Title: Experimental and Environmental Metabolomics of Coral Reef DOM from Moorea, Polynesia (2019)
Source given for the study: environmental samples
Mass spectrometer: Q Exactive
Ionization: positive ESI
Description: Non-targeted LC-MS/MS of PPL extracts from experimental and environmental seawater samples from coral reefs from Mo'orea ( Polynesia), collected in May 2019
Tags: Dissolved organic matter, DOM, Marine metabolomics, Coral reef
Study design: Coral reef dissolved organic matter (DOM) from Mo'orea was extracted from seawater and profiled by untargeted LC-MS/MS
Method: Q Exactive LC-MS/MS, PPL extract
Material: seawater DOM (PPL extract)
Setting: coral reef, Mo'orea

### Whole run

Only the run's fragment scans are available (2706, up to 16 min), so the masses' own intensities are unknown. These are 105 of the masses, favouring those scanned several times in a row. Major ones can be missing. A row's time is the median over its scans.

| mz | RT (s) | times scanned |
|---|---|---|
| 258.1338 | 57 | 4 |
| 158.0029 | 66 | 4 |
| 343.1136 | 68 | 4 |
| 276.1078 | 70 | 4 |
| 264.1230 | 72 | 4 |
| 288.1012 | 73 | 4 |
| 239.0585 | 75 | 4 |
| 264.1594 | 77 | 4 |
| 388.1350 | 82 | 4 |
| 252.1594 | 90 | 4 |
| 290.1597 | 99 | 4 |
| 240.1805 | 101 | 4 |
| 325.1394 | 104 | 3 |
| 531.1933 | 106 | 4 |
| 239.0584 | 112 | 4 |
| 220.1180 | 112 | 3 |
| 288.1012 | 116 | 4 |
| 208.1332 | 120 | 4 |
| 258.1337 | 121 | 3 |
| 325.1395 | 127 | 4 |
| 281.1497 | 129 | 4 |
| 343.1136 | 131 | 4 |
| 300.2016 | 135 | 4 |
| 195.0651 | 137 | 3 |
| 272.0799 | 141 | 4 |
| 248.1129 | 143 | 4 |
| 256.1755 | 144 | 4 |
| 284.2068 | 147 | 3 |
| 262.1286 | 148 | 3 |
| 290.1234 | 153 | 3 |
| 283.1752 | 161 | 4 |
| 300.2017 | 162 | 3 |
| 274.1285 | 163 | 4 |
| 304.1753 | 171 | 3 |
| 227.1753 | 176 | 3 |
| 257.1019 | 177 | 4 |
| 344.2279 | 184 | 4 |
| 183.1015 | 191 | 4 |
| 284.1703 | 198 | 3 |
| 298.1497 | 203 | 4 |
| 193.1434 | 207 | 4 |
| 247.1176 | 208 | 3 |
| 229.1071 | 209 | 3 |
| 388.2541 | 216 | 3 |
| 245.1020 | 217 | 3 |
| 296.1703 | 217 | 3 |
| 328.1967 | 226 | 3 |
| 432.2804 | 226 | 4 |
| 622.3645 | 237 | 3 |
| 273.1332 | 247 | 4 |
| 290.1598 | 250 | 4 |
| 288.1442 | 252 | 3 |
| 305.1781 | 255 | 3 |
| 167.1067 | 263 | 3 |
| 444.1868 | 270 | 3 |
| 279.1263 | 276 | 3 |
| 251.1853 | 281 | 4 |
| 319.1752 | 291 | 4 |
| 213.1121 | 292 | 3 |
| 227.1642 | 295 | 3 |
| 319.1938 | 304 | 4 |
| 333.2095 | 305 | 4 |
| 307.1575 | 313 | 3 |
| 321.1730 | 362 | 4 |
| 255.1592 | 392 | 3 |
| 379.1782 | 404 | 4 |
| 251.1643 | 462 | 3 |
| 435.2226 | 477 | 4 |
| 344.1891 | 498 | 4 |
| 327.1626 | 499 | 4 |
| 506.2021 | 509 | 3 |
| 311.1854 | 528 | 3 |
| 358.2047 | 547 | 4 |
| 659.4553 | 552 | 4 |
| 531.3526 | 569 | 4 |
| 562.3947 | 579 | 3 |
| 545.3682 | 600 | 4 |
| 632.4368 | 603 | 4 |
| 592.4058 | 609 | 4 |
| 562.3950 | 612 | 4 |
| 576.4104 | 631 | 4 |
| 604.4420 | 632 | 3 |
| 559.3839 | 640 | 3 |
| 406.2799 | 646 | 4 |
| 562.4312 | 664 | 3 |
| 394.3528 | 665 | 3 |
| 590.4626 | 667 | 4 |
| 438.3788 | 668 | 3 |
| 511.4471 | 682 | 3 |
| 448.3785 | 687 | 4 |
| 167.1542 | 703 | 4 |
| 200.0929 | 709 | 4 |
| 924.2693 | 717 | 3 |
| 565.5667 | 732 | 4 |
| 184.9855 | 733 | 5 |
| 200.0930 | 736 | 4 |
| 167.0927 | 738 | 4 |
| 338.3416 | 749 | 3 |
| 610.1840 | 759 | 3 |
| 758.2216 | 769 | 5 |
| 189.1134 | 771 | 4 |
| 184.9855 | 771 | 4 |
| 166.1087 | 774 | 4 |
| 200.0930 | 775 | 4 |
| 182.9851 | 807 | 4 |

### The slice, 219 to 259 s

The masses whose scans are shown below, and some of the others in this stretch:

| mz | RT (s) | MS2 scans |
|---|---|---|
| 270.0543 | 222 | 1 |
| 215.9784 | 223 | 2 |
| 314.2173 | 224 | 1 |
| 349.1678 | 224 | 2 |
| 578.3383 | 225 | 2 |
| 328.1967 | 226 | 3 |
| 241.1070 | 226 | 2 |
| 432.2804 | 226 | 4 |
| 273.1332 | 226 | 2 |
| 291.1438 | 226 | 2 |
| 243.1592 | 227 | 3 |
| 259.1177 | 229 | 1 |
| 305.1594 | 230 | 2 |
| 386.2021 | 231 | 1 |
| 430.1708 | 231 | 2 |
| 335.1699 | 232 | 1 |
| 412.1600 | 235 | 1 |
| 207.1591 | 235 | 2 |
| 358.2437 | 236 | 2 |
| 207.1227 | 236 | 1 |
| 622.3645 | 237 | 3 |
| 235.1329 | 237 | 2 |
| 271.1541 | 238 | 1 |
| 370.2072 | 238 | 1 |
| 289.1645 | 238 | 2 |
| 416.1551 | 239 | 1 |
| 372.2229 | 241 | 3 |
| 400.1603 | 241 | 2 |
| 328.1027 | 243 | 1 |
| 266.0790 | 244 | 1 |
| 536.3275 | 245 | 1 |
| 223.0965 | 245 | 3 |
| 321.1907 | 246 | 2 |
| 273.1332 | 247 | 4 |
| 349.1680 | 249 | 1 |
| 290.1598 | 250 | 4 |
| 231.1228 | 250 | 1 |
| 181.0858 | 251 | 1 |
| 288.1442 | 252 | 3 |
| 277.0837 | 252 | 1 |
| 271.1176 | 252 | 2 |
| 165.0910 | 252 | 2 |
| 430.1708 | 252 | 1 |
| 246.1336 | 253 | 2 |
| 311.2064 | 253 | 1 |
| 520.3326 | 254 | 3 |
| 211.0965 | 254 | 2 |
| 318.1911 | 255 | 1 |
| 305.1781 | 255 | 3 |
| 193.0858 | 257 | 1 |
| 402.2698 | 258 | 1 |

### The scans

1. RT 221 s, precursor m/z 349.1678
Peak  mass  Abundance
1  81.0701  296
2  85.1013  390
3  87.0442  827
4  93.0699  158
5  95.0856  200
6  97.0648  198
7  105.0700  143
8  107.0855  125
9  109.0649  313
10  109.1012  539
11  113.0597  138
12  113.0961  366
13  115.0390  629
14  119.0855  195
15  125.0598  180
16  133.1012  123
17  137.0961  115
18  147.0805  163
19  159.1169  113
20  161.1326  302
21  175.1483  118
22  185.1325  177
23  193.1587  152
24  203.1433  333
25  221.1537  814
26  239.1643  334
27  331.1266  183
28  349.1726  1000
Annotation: Tentative formulas, best first: C16H29O6S+, score 0.79; C18H26N2O3P+, score 0.13. If right, neutral C16H28O6S, [M+H]+. Assuming C16H29O6S+: peaks explained: 239.1643 C14H23O3+, 221.1537 C14H21O2+, 203.1433 C14H19O+, 193.1587 C13H21O+, 185.1325 C14H17+, 175.1483 C13H19+, 161.1326 C12H17+, 159.1169 C12H15+, 147.0805 C10H11O+, 137.0961 C9H13O+, 133.1012 C10H13+, 125.0598 C7H9O2+, 119.0855 C9H11+, 115.0390 C5H7O3+, 113.0961 C7H13O+, 113.0597 C6H9O2+, 109.1012 C8H13+, 109.0649 C7H9O+, 107.0855 C8H11+, 105.0700 C8H9+, 97.0648 C6H9O+, 95.0856 C7H11+, 93.0699 C7H9+, 87.0442 C4H7O2+, 85.1013 C6H13+, 81.0701 C6H9+.

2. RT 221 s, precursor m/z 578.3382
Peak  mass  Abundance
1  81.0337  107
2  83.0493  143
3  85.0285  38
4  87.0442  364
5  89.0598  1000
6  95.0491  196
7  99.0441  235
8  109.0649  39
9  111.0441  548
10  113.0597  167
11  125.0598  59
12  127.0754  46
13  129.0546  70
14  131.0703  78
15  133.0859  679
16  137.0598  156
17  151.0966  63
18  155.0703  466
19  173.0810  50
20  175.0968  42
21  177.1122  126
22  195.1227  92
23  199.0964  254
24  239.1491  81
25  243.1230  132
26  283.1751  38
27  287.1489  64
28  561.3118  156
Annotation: C24H52NO14+; most likely C24H48O14 as [M+NH4]+. No structure assigned. Class: Organooxygen compounds.
Peaks: 81.0337: C5H5O+; 83.0493: C5H7O+; 87.0442: C4H7O2+; 89.0598: C4H9O2+; 95.0491: C6H7O+; 99.0441: C5H7O2+; 111.0441: C6H7O2+; 113.0597: C6H9O2+; 125.0598: C7H9O2+; 127.0754: C7H11O2+; 129.0546: C6H9O3+; 131.0703: C6H11O3+; 133.0859: C6H13O3+; 137.0598: C8H9O2+; 151.0966: C6H15O4+; 155.0703: C8H11O3+; 173.0810: C8H13O4+; 175.0968: C8H15O4+; 177.1122: C8H17O4+; 195.1227: C8H19O5+; 199.0964: C10H15O4+; 239.1491: C10H23O6+; 243.1230: C12H19O5+; 287.1489: C14H23O6+; 561.3118: C24H49O14+ (loss of NH3)

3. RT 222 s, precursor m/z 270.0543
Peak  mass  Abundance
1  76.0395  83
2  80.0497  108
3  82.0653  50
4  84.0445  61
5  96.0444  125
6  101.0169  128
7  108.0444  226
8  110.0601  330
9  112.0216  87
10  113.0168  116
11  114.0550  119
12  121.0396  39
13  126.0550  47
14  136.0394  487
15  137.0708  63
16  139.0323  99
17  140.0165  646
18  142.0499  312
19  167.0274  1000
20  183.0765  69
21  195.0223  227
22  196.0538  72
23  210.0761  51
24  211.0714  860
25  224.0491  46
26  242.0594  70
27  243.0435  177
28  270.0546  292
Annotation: C10H12N3O4S+; most likely C10H11N3O4S as [M+H]+. No structure assigned. Class: Carboxylic acids and derivatives.
Peaks: 76.0395: C2H6NO2+ (loss of C8H6N2O2S); 80.0497: C5H6N+ (loss of C5H6N2O4S); 82.0653: C5H8N+ (loss of C5H4N2O4S); 84.0445: C4H6NO+ (loss of C6H6N2O3S); 96.0444: C5H6NO+ (loss of C5H6N2O3S); 101.0169: C3H5N2S+ (loss of C7H7NO4); 108.0444: C6H6NO+ (loss of C4H6N2O3S); 110.0601: C6H8NO+ (loss of C4H4N2O3S); 112.0216: C5H6NS+ (loss of C5H6N2O4); 113.0168: C4H5N2S+ (loss of C6H7NO4); 114.0550: C5H8NO2+ (loss of C5H4N2O2S); 126.0550: C6H8NO2+ (loss of C4H4N2O2S); 136.0394: C7H6NO2+ (loss of C3H6N2O2S); 137.0708: C7H9N2O+ (loss of C3H3NO3S); 139.0323: C6H7N2S+ (loss of C4H5NO4); 140.0165: C6H6NOS+ (loss of C4H6N2O3); 142.0499: C6H8NO3+ (loss of C4H4N2OS); 167.0274: C7H7N2OS+ (loss of C3H5NO3); 183.0765: C8H11N2O3+ (loss of C2HNOS); 195.0223: C8H7N2O2S+ (loss of C2H5NO2); 196.0538: C8H10N3OS+ (loss of C2H2O3); 210.0761: C10H12NO4+ (loss of N2S); 211.0714: C9H11N2O4+ (loss of CHNS); 224.0491: C9H10N3O2S+ (loss of CH2O2); 242.0594: C9H12N3O3S+ (loss of CO); 243.0435: C9H11N2O4S+ (loss of HCN); 270.0546: precursor

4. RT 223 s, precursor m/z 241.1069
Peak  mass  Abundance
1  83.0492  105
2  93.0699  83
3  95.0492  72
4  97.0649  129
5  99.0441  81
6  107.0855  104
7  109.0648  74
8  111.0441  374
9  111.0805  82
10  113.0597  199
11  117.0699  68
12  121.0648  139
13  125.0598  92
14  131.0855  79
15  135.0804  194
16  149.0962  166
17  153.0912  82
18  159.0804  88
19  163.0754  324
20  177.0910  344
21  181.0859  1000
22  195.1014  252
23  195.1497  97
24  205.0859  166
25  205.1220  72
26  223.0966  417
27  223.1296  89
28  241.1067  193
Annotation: Composition C12H17O5+; not identified further.
Peaks: 83.0492: C5H7O+ (loss of C7H10O4); 93.0699: C7H9+ (loss of C5H8O5); 95.0492: C6H7O+ (loss of C6H10O4); 97.0649: C6H9O+ (loss of C6H8O4); 99.0441: C5H7O2+ (loss of C7H10O3); 107.0855: C8H11+ (loss of C4H6O5); 109.0648: C7H9O+ (loss of C5H8O4); 111.0441: C6H7O2+ (loss of C6H10O3); 111.0805: C7H11O+ (loss of C5H6O4); 113.0597: C6H9O2+ (loss of C6H8O3); 117.0699: C9H9+ (loss of C3H8O5); 121.0648: C8H9O+ (loss of C4H8O4); 125.0598: C7H9O2+ (loss of C5H8O3); 131.0855: C10H11+ (loss of C2H6O5); 135.0804: C9H11O+ (loss of C3H6O4); 149.0962: C10H13O+ (loss of C2H4O4); 153.0912: C9H13O2+ (loss of C3H4O3); 159.0804: C11H11O+; 163.0754: C10H11O2+ (loss of C2H6O3); 177.0910: C11H13O2+ (loss of CH2O2 + H2O); 181.0859: C10H13O3+ (loss of C2H4O2); 195.1014: C11H15O3+ (loss of CH2O2); 205.0859: C12H13O3+ (loss of 2 H2O); 223.0966: C12H15O4+ (loss of H2O); 241.1067: precursor

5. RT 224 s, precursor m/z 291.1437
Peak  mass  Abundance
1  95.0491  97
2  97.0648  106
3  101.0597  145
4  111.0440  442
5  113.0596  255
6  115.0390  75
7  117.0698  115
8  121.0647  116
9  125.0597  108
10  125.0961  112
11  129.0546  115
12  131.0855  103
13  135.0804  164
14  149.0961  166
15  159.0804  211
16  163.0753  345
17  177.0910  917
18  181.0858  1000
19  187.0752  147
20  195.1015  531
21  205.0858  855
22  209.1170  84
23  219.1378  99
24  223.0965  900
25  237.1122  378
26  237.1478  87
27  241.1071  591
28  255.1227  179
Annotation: C13H23O7+; most likely C13H22O7 as [M+H]+. No structure assigned.
Peaks: 95.0491: C6H7O+ (loss of C7H16O6); 97.0648: C6H9O+ (loss of C7H14O6); 101.0597: C5H9O2+ (loss of C8H14O5); 111.0440: C6H7O2+ (loss of C7H16O5); 113.0596: C6H9O2+ (loss of C7H14O5); 115.0390: C5H7O3+ (loss of C8H16O4); 117.0698: C9H9+; 121.0647: C8H9O+; 125.0597: C7H9O2+ (loss of C6H14O5); 125.0961: C8H13O+ (loss of C5H10O6); 129.0546: C6H9O3+ (loss of C7H14O4); 131.0855: C10H11+; 135.0804: C9H11O+; 149.0961: C10H13O+; 159.0804: C11H11O+; 163.0753: C10H11O2+; 177.0910: C11H13O2+; 181.0858: C10H13O3+; 187.0752: C12H11O2+; 195.1015: C11H15O3+; 205.0858: C12H13O3+; 209.1170: C12H17O3+; 223.0965: C12H15O4+; 237.1122: C13H17O4+ (loss of 3 H2O); 241.1071: C12H17O5+; 255.1227: C13H19O5+ (loss of 2 H2O)

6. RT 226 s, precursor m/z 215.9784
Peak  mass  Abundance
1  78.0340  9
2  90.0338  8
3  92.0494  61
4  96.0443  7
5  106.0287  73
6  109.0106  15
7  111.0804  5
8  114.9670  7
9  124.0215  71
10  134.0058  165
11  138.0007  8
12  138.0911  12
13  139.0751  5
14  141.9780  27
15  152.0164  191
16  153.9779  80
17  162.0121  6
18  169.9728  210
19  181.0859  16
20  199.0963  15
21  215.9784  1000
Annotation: C7H5NO3S2, seen as [M+H]+. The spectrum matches 2-Benzothiazolesulfonic acid, O=S(=O)(O)c1nc2ccccc2s1 (MSI level 2).
Peaks: 78.0340: C5H4N+ (loss of C2H2O3S2); 90.0338: C6H4N+ (loss of CH2O3S2); 92.0494: C6H6N+ (loss of CO3S2); 96.0443: C5H6NO+ (loss of C2O2S2); 106.0287: C6H4NO+ (loss of CH2O2S2); 109.0106: C6H5S+ (loss of CHNO3S); 114.9670: C4H3S2+ (loss of C3H3NO3); 124.0215: C6H6NS+ (loss of CO3S); 134.0058: C7H4NS+ (piece *c1nc2ccccc2s1); 138.0007: C6H4NOS+ (loss of CH2O2S); 141.9780: C5H4NS2+ (loss of C2H2O3); 152.0164: C7H6NOS+ (loss of O2S); 153.9779: C6H4NS2+ (loss of CH2O3); 169.9728: C6H4NOS2+ (loss of CH2O2); 215.9784: precursor

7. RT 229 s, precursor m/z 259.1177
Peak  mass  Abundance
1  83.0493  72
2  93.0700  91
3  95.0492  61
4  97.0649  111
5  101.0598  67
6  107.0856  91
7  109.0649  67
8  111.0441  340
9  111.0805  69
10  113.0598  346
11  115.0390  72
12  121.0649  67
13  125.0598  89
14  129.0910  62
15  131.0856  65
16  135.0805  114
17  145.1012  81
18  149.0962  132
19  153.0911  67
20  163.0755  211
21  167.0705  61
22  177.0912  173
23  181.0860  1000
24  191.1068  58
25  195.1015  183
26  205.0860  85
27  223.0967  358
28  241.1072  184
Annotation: C12H19O6+; most likely C12H18O6 as [M+H]+. No structure assigned.
Peaks: 83.0493: C5H7O+ (loss of C7H12O5); 93.0700: C7H9+ (loss of C5H10O6); 95.0492: C6H7O+ (loss of C6H12O5); 97.0649: C6H9O+ (loss of C6H10O5); 101.0598: C5H9O2+ (loss of C7H10O4); 107.0856: C8H11+ (loss of C4H8O6); 109.0649: C7H9O+ (loss of C5H10O5); 111.0441: C6H7O2+ (loss of C6H12O4); 111.0805: C7H11O+ (loss of C5H8O5); 113.0598: C6H9O2+ (loss of C6H10O4); 115.0390: C5H7O3+ (loss of C7H12O3); 121.0649: C8H9O+ (loss of C4H10O5); 125.0598: C7H9O2+ (loss of C5H10O4); 129.0910: C7H13O2+ (loss of C5H6O4); 131.0856: C10H11+; 135.0805: C9H11O+ (loss of C3H8O5); 145.1012: C11H13+; 149.0962: C10H13O+ (loss of C2H6O5); 153.0911: C9H13O2+ (loss of C3H6O4); 163.0755: C10H11O2+; 167.0705: C9H11O3+ (loss of C3H8O3); 177.0912: C11H13O2+; 181.0860: C10H13O3+ (loss of C2H6O3); 195.1015: C11H15O3+ (loss of CH2O2 + H2O); 205.0860: C12H13O3+ (loss of 3 H2O); 223.0967: C12H15O4+ (loss of 2 H2O); 241.1072: C12H17O5+ (loss of H2O)

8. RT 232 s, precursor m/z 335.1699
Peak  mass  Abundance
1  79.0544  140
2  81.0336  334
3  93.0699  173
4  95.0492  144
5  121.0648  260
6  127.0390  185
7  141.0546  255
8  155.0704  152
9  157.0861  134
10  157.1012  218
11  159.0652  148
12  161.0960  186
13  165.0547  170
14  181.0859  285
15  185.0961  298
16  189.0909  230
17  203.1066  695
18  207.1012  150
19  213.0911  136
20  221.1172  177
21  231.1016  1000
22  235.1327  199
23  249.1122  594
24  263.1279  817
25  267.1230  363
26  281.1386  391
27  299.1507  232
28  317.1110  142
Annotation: Ion formula probably C15H27O8+.
Peaks: 79.0544: C6H7+; 81.0336: C5H5O+; 93.0699: C7H9+; 95.0492: C6H7O+; 121.0648: C8H9O+; 127.0390: C6H7O3+; 141.0546: C7H9O3+ (loss of C8H18O5); 155.0704: C8H11O3+ (loss of C7H16O5); 157.0861: C8H13O3+ (loss of C7H14O5); 157.1012: C12H13+; 159.0652: C7H11O4+ (loss of C8H16O4); 161.0960: C11H13O+; 165.0547: C9H9O3+; 181.0859: C10H13O3+; 185.0961: C13H13O+; 189.0909: C12H13O2+; 203.1066: C13H15O2+; 207.1012: C12H15O3+; 221.1172: C13H17O3+; 231.1016: C14H15O3+; 235.1327: C14H19O3+; 249.1122: C14H17O4+; 263.1279: C15H19O4+; 267.1230: C14H19O5+; 281.1386: C15H21O5+ (loss of 3 H2O)

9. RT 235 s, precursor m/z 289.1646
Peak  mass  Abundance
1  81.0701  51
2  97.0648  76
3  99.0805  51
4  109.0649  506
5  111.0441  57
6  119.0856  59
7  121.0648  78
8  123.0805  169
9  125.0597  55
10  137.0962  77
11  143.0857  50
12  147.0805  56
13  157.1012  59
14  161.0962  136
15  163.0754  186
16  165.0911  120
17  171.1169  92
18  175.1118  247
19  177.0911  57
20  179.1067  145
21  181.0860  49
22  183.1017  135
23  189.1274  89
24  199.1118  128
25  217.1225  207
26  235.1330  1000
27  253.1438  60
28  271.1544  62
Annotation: C14H25O6+; most likely C14H24O6 as [M+H]+. No structure assigned.
Peaks: 81.0701: C6H9+; 97.0648: C6H9O+ (loss of C8H16O5); 99.0805: C6H11O+ (loss of C8H14O5); 109.0649: C7H9O+ (loss of C7H16O5); 111.0441: C6H7O2+ (loss of C8H18O4); 119.0856: C9H11+; 121.0648: C8H9O+; 123.0805: C8H11O+ (loss of C6H14O5); 125.0597: C7H9O2+ (loss of C7H16O4); 137.0962: C9H13O+ (loss of C5H12O5); 143.0857: C11H11+; 147.0805: C10H11O+; 157.1012: C12H13+; 161.0962: C11H13O+; 171.1169: C13H15+; 175.1118: C12H15O+; 177.0911: C11H13O2+; 179.1067: C11H15O2+; 183.1017: C10H15O3+ (loss of C4H10O3); 189.1274: C13H17O+; 199.1118: C14H15O+; 217.1225: C14H17O2+; 235.1330: C14H19O3+ (loss of 3 H2O); 253.1438: C14H21O4+ (loss of 2 H2O); 271.1544: C14H23O5+ (loss of H2O)

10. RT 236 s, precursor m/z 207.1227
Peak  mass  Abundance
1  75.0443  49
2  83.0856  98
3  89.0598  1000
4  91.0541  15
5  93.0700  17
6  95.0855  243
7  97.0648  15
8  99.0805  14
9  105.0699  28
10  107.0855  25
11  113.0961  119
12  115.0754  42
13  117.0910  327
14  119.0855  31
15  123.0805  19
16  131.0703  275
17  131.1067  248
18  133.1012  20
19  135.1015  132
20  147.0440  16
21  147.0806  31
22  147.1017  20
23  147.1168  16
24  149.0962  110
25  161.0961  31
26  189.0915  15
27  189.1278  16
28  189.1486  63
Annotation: C9H19O5+; most likely C9H18O5 as [M+H]+. No structure assigned.
Peaks: 75.0443: C3H7O2+ (loss of C6H12O3); 83.0856: C6H11+ (loss of C3H8O5); 89.0598: C4H9O2+ (loss of C5H10O3); 95.0855: C7H11+; 113.0961: C7H13O+ (loss of C2H6O4); 115.0754: C6H11O2+ (loss of C3H8O3); 117.0910: C6H13O2+ (loss of C3H6O3); 131.0703: C6H11O3+ (loss of C3H8O2); 131.1067: C7H15O2+ (loss of C2H4O3); 135.1015: C6H15O3+ (loss of C3H4O2)

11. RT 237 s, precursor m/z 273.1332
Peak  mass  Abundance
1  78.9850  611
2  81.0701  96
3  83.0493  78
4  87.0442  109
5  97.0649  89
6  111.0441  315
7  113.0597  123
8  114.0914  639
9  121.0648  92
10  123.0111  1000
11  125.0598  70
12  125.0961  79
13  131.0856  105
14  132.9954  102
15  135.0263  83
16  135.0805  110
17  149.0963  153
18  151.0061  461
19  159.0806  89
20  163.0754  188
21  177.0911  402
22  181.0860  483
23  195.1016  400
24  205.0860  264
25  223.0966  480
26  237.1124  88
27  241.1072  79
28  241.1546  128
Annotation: Ion formula probably C13H21O6+.
Peaks: 81.0701: C6H9+ (loss of C7H12O6); 83.0493: C5H7O+ (loss of C8H14O5); 87.0442: C4H7O2+ (loss of C9H14O4); 97.0649: C6H9O+ (loss of C7H12O5); 111.0441: C6H7O2+ (loss of C7H14O4); 113.0597: C6H9O2+ (loss of C7H12O4); 121.0648: C8H9O+ (loss of C5H12O5); 125.0598: C7H9O2+ (loss of C6H12O4); 125.0961: C8H13O+ (loss of C5H8O5); 131.0856: C10H11+; 135.0805: C9H11O+ (loss of C4H10O5); 149.0963: C10H13O+ (loss of C3H8O5); 159.0806: C11H11O+; 163.0754: C10H11O2+; 177.0911: C11H13O2+; 181.0860: C10H13O3+ (loss of C3H8O3); 195.1016: C11H15O3+ (loss of C2H6O3); 205.0860: C12H13O3+; 223.0966: C12H15O4+; 237.1124: C13H17O4+ (loss of 2 H2O); 241.1072: C12H17O5+ (loss of CH4O)

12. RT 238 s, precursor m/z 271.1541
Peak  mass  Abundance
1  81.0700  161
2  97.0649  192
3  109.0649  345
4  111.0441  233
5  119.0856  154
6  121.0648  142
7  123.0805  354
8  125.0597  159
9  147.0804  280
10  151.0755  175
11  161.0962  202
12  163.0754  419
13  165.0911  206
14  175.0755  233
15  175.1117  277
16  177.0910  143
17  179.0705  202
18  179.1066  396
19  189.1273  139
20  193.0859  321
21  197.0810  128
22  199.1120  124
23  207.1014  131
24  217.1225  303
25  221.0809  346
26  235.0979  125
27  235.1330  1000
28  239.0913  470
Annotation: Appears at about the same time as scan 9, and together they fit one molecule, C14H24O6, as [M+H]+ there and [M+H-H2O]+ here. The ion is then C14H23O5+.
Peaks: 81.0700: C6H9+ (loss of C8H14O5); 97.0649: C6H9O+ (loss of C8H14O4); 109.0649: C7H9O+ (loss of C7H14O4); 111.0441: C6H7O2+ (loss of C8H16O3); 119.0856: C9H11+ (loss of C5H12O5); 121.0648: C8H9O+ (loss of C6H14O4); 123.0805: C8H11O+ (loss of C6H12O4); 125.0597: C7H9O2+ (loss of C7H14O3); 147.0804: C10H11O+; 151.0755: C9H11O2+ (loss of C5H12O3); 161.0962: C11H13O+; 165.0911: C10H13O2+ (loss of C4H10O3); 175.0755: C11H11O2+; 175.1117: C12H15O+; 177.0910: C11H13O2+; 179.1066: C11H15O2+ (loss of C3H8O3); 189.1273: C13H17O+; 193.0859: C11H13O3+; 197.0810: C10H13O4+ (loss of C4H10O); 199.1120: C14H15O+; 207.1014: C12H15O3+; 217.1225: C14H17O2+ (loss of 3 H2O); 235.1330: C14H19O3+ (loss of 2 H2O)

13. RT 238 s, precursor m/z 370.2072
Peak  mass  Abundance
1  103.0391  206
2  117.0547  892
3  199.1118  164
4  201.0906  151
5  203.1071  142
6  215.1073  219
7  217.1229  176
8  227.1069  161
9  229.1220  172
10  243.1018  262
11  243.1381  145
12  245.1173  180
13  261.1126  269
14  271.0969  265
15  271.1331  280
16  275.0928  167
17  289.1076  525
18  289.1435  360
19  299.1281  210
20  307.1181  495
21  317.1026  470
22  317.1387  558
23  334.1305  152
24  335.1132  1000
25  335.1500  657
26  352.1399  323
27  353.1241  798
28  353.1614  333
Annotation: Low-mass fragments fit 117.0547 C5H9O3+, 103.0391 C4H7O3+.

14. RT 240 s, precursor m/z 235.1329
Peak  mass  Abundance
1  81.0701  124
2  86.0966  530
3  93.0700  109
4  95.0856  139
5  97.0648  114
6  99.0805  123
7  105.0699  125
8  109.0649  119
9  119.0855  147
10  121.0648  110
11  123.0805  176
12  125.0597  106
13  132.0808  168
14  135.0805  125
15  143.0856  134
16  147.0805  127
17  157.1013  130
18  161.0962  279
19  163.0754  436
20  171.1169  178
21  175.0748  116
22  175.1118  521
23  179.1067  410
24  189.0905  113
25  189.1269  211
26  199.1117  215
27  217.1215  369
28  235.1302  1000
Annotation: Neutral losses: H2O to 217.1215, 2 H2O to 199.1117, CH2O2 to 189.1269, C2H4O2 to 175.1118. Low-mass fragments fit 171.1169 C13H15+, 157.1013 C12H13+, 143.0856 C11H11+, 135.0805 C9H11O+, 125.0597 C7H9O2+, 123.0805 C8H11O+, 121.0648 C8H9O+, 119.0855 C9H11+, 109.0649 C7H9O+, 105.0699 C8H9+, 99.0805 C6H11O+, 97.0648 C6H9O+, 95.0856 C7H11+, 93.0700 C7H9+, 86.0966 C5H12N+, 81.0701 C6H9+.

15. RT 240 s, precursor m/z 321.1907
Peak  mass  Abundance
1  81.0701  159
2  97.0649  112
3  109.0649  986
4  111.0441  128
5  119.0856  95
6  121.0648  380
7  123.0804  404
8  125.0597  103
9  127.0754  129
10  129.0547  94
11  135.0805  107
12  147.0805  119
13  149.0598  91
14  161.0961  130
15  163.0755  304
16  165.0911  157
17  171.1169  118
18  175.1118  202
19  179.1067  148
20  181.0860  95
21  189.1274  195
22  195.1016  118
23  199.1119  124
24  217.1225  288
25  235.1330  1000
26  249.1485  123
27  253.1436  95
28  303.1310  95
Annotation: C15H29O7+; most likely C15H28O7 as [M+H]+. No structure assigned.
Peaks: 81.0701: C6H9+; 97.0649: C6H9O+; 109.0649: C7H9O+; 111.0441: C6H7O2+; 119.0856: C9H11+; 121.0648: C8H9O+; 123.0804: C8H11O+; 125.0597: C7H9O2+; 127.0754: C7H11O2+ (loss of C8H18O5); 129.0547: C6H9O3+ (loss of C9H20O4); 135.0805: C9H11O+; 147.0805: C10H11O+; 149.0598: C9H9O2+; 161.0961: C11H13O+; 163.0755: C10H11O2+; 165.0911: C10H13O2+; 171.1169: C13H15+; 175.1118: C12H15O+; 189.1274: C13H17O+; 217.1225: C14H17O2+; 235.1330: C14H19O3+; 249.1485: C15H21O3+; 253.1436: C14H21O4+

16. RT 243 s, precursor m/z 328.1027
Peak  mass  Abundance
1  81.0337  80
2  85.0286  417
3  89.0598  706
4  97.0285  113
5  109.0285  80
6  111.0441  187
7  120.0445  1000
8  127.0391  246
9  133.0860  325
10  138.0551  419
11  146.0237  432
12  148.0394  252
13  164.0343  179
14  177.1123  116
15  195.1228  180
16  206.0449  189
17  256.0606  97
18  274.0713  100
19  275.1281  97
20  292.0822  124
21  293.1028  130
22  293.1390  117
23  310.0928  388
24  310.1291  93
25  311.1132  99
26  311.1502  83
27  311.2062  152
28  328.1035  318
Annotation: C14H18NO8+; most likely C14H17NO8 as [M+H]+. No structure assigned.
Peaks: 81.0337: C5H5O+; 85.0286: C4H5O2+; 89.0598: C4H9O2+; 97.0285: C5H5O2+; 109.0285: C6H5O2+; 111.0441: C6H7O2+; 120.0445: C7H6NO+; 127.0391: C6H7O3+; 133.0860: C6H13O3+ (loss of C8H5NO5); 138.0551: C7H8NO2+ (loss of C7H10O6); 148.0394: C8H6NO2+ (loss of C6H12O6); 164.0343: C8H6NO3+ (loss of C6H12O5); 206.0449: C10H8NO4+ (loss of C4H10O4); 256.0606: C14H10NO4+; 274.0713: C14H12NO5+ (loss of 3 H2O); 292.0822: C14H14NO6+ (loss of 2 H2O); 310.0928: C14H16NO7+ (loss of H2O); 328.1035: precursor

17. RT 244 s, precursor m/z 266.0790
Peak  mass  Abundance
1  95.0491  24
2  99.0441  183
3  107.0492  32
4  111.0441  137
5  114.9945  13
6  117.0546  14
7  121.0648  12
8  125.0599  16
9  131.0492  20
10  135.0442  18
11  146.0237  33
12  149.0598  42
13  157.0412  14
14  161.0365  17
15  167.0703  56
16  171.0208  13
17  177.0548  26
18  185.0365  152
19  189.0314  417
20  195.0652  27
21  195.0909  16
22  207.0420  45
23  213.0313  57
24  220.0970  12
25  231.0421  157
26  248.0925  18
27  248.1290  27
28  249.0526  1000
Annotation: Tentative formulas, best first: C14H13NNaO3+, score 0.13; C11H17KNO4+, score 0.09. Neutral losses: NH3 to 249.0526, H2O + NH3 to 231.0421. Low-mass fragments fit 167.0703 C9H11O3+, 111.0441 C6H7O2+, 99.0441 C5H7O2+.

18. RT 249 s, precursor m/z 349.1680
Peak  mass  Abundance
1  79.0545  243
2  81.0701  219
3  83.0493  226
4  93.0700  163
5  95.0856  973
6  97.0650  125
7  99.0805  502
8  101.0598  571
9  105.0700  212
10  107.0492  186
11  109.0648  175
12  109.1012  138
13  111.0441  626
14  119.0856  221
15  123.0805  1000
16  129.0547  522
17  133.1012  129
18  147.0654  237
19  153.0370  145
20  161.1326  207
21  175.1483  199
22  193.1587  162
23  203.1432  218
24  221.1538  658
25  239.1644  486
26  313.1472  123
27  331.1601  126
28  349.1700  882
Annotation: Tentative formulas, best first: C16H29O6S+, score 0.81; C18H26N2O3P+, score 0.15. If right, neutral C16H28O6S, [M+H]+. Assuming C16H29O6S+: peaks explained: 313.1472 C16H25O4S+, 239.1644 C14H23O3+, 221.1538 C14H21O2+, 203.1432 C14H19O+, 193.1587 C13H21O+, 175.1483 C13H19+, 161.1326 C12H17+, 153.0370 C8H9OS+, 147.0654 C6H11O4+, 133.1012 C10H13+, 129.0547 C6H9O3+, 123.0805 C8H11O+, 119.0856 C9H11+, 111.0441 C6H7O2+, 109.1012 C8H13+, 109.0648 C7H9O+, 107.0492 C7H7O+, 105.0700 C8H9+, 101.0598 C5H9O2+, 99.0805 C6H11O+, 97.0650 C6H9O+, 95.0856 C7H11+, 93.0700 C7H9+, 83.0493 C5H7O+, 81.0701 C6H9+, 79.0545 C6H7+. Neutral losses: 2 H2O to 313.1472.

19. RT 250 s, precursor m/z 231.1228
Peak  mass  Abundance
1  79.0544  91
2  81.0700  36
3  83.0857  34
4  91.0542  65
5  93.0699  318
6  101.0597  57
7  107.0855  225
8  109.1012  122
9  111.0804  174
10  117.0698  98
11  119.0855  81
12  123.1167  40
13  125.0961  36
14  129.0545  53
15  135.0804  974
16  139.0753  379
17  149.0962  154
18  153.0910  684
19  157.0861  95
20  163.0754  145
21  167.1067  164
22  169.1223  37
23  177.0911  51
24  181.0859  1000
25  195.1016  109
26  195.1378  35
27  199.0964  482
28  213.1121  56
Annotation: C11H19O5+; most likely C11H18O5 as [M+H]+. No structure assigned.
Peaks: 79.0544: C6H7+ (loss of C5H12O5); 91.0542: C7H7+; 93.0699: C7H9+ (loss of C4H10O5); 101.0597: C5H9O2+ (loss of C6H10O3); 107.0855: C8H11+ (loss of C3H8O5); 109.1012: C8H13+ (loss of C3H6O5); 111.0804: C7H11O+ (loss of C4H8O4); 117.0698: C9H9+; 119.0855: C9H11+; 129.0545: C6H9O3+ (loss of C5H10O2); 135.0804: C9H11O+; 139.0753: C8H11O2+ (loss of C3H8O3); 149.0962: C10H13O+; 153.0910: C9H13O2+ (loss of C2H6O3); 157.0861: C8H13O3+ (loss of C3H6O2); 163.0754: C10H11O2+; 167.1067: C10H15O2+ (loss of CH2O2 + H2O); 177.0911: C11H13O2+ (loss of 3 H2O); 181.0859: C10H13O3+; 195.1016: C11H15O3+ (loss of 2 H2O); 199.0964: C10H15O4+ (loss of CH4O); 213.1121: C11H17O4+ (loss of H2O)

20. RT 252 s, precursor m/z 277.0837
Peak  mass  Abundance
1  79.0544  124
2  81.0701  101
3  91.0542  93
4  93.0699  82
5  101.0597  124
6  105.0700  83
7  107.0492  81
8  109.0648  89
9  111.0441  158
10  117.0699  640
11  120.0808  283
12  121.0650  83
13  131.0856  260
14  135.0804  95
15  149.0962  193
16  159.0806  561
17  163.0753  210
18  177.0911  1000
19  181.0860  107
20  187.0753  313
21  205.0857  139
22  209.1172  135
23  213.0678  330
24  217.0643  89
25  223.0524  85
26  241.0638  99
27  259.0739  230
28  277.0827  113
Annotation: Tentative formulas, best first: C11H18O6P+, score 0.66; C12H18ClO5+, score 0.19; C16H14NaO3+, score 0.11. If right, neutral C11H17O6P, [M+H]+. Assuming C11H18O6P+: assigned product ions: 259.0739 C11H16O5P+, 223.0524 C11H12O3P+, 213.0678 C10H14O3P+, 181.0860 C10H13O3+, 177.0911 C11H13O2+, 163.0753 C10H11O2+, 149.0962 C10H13O+, 135.0804 C9H11O+, 131.0856 C10H11+, 121.0650 C8H9O+, 117.0699 C9H9+, 111.0441 C6H7O2+, 109.0648 C7H9O+, 107.0492 C7H7O+, 105.0700 C8H9+, 101.0597 C5H9O2+, 93.0699 C7H9+, 91.0542 C7H7+, 81.0701 C6H9+, 79.0544 C6H7+. Neutral losses: H2O to 259.0739, CH2O2 + H2O to 213.0678.

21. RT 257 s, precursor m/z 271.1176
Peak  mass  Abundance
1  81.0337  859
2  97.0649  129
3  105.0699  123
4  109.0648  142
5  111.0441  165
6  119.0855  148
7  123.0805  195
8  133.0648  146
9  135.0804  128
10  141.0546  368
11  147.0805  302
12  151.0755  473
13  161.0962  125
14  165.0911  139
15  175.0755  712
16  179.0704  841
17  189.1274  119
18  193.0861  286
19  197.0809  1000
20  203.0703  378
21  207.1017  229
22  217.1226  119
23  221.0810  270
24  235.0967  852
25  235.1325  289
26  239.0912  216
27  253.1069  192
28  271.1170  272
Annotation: Composition C13H19O6+; not identified further.
Peaks: 81.0337: C5H5O+ (loss of C8H14O5); 97.0649: C6H9O+ (loss of C7H10O5); 105.0699: C8H9+ (loss of C5H10O6); 109.0648: C7H9O+ (loss of C6H10O5); 111.0441: C6H7O2+ (loss of C7H12O4); 119.0855: C9H11+ (loss of C4H8O6); 123.0805: C8H11O+ (loss of C5H8O5); 133.0648: C9H9O+ (loss of C4H10O5); 135.0804: C9H11O+ (loss of C4H8O5); 141.0546: C7H9O3+ (loss of C6H10O3); 147.0805: C10H11O+ (loss of C3H8O5); 151.0755: C9H11O2+ (loss of C4H8O4); 161.0962: C11H13O+ (loss of C2H6O5); 165.0911: C10H13O2+ (loss of C3H6O4); 175.0755: C11H11O2+; 179.0704: C10H11O3+ (loss of C3H8O3); 193.0861: C11H13O3+ (loss of C2H6O3); 197.0809: C10H13O4+ (loss of C3H6O2); 203.0703: C12H11O3+; 207.1017: C12H15O3+ (loss of CH2O2 + H2O); 221.0810: C12H13O4+; 235.0967: C13H15O4+ (loss of 2 H2O); 239.0912: C12H15O5+ (loss of CH4O); 253.1069: C13H17O5+ (loss of H2O); 271.1170: precursor

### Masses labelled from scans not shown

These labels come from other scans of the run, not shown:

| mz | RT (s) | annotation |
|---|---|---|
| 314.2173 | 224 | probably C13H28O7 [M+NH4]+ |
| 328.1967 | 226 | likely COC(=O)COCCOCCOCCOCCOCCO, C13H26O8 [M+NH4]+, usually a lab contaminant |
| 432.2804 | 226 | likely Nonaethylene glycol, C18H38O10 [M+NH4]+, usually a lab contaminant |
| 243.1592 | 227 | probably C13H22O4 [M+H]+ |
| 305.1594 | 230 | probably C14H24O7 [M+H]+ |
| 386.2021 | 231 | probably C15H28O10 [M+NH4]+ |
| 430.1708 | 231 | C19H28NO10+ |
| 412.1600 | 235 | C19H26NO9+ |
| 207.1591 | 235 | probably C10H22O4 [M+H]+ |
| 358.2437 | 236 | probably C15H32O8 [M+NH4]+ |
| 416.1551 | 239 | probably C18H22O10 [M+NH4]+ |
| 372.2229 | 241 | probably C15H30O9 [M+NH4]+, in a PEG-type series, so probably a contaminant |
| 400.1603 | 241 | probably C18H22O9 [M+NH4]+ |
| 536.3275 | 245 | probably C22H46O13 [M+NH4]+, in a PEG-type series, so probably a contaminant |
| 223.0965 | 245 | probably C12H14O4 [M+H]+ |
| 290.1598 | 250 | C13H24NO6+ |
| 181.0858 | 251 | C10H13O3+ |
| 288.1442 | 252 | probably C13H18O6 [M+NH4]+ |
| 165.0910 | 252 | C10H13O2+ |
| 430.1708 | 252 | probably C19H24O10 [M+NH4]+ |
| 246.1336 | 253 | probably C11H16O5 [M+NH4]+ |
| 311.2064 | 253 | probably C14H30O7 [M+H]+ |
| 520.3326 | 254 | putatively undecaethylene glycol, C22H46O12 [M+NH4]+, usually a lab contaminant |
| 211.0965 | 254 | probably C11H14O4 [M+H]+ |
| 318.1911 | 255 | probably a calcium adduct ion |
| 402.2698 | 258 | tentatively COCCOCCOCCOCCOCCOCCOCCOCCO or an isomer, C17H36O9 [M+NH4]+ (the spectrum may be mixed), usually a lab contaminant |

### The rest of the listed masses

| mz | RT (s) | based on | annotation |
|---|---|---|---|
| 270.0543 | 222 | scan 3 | probably C10H11N3O4S [M+H]+ |
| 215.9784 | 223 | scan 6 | putatively 2-Benzothiazolesulfonic acid, C7H5NO3S2 [M+H]+, usually a lab contaminant |
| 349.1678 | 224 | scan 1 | not assigned |
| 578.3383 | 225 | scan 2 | probably C24H48O14 [M+NH4]+ |
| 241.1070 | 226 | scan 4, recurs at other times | C12H17O5+ (perhaps background, or a peak's tail) |
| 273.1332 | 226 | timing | probably [M+H-H2O]+ of the molecule that gives 291.1438 (C13H22O7) |
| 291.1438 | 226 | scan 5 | probably C13H22O7 [M+H]+ |
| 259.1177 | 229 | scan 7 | probably C12H18O6 [M+H]+ |
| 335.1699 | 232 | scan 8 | tentatively C15H27O8+ |
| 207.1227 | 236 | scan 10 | probably C9H18O5 [M+H]+ |
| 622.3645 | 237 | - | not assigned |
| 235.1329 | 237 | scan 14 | not assigned |
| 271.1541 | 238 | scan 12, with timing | probably [M+H-H2O]+ of the molecule that gives 289.1645 (C14H24O6) |
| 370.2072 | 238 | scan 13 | not assigned |
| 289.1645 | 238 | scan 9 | probably C14H24O6 [M+H]+ |
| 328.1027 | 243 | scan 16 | probably C14H17NO8 [M+H]+ |
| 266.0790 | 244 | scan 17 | not assigned |
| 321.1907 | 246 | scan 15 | probably C15H28O7 [M+H]+ |
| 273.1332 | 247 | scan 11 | tentatively C13H21O6+ |
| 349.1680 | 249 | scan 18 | not assigned |
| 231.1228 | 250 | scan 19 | probably C11H18O5 [M+H]+ |
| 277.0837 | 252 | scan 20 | not assigned |
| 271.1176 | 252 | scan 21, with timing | probably [M+H]+ of the molecule that gives 288.1442 (C13H18O6) |
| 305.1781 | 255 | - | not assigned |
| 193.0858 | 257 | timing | probably [M+H-H2O]+ of the molecule that gives 211.0965 (C11H14O4) |

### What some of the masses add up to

- At 226 s, 2 masses probably come from one molecule, C13H22O7: 291.1438 [M+H]+ and 273.1332 [M+H-H2O]+.
- At 238 s, 2 masses probably come from one molecule, C14H24O6: 289.1645 [M+H]+ and 271.1541 [M+H-H2O]+.
- At 252 s, 2 masses probably come from one molecule, C13H18O6: 288.1442 [M+NH4]+ and 271.1176 [M+H]+.
- At 254 s, 2 masses probably come from one molecule, C11H14O4: 211.0965 [M+H]+ and 193.0858 [M+H-H2O]+.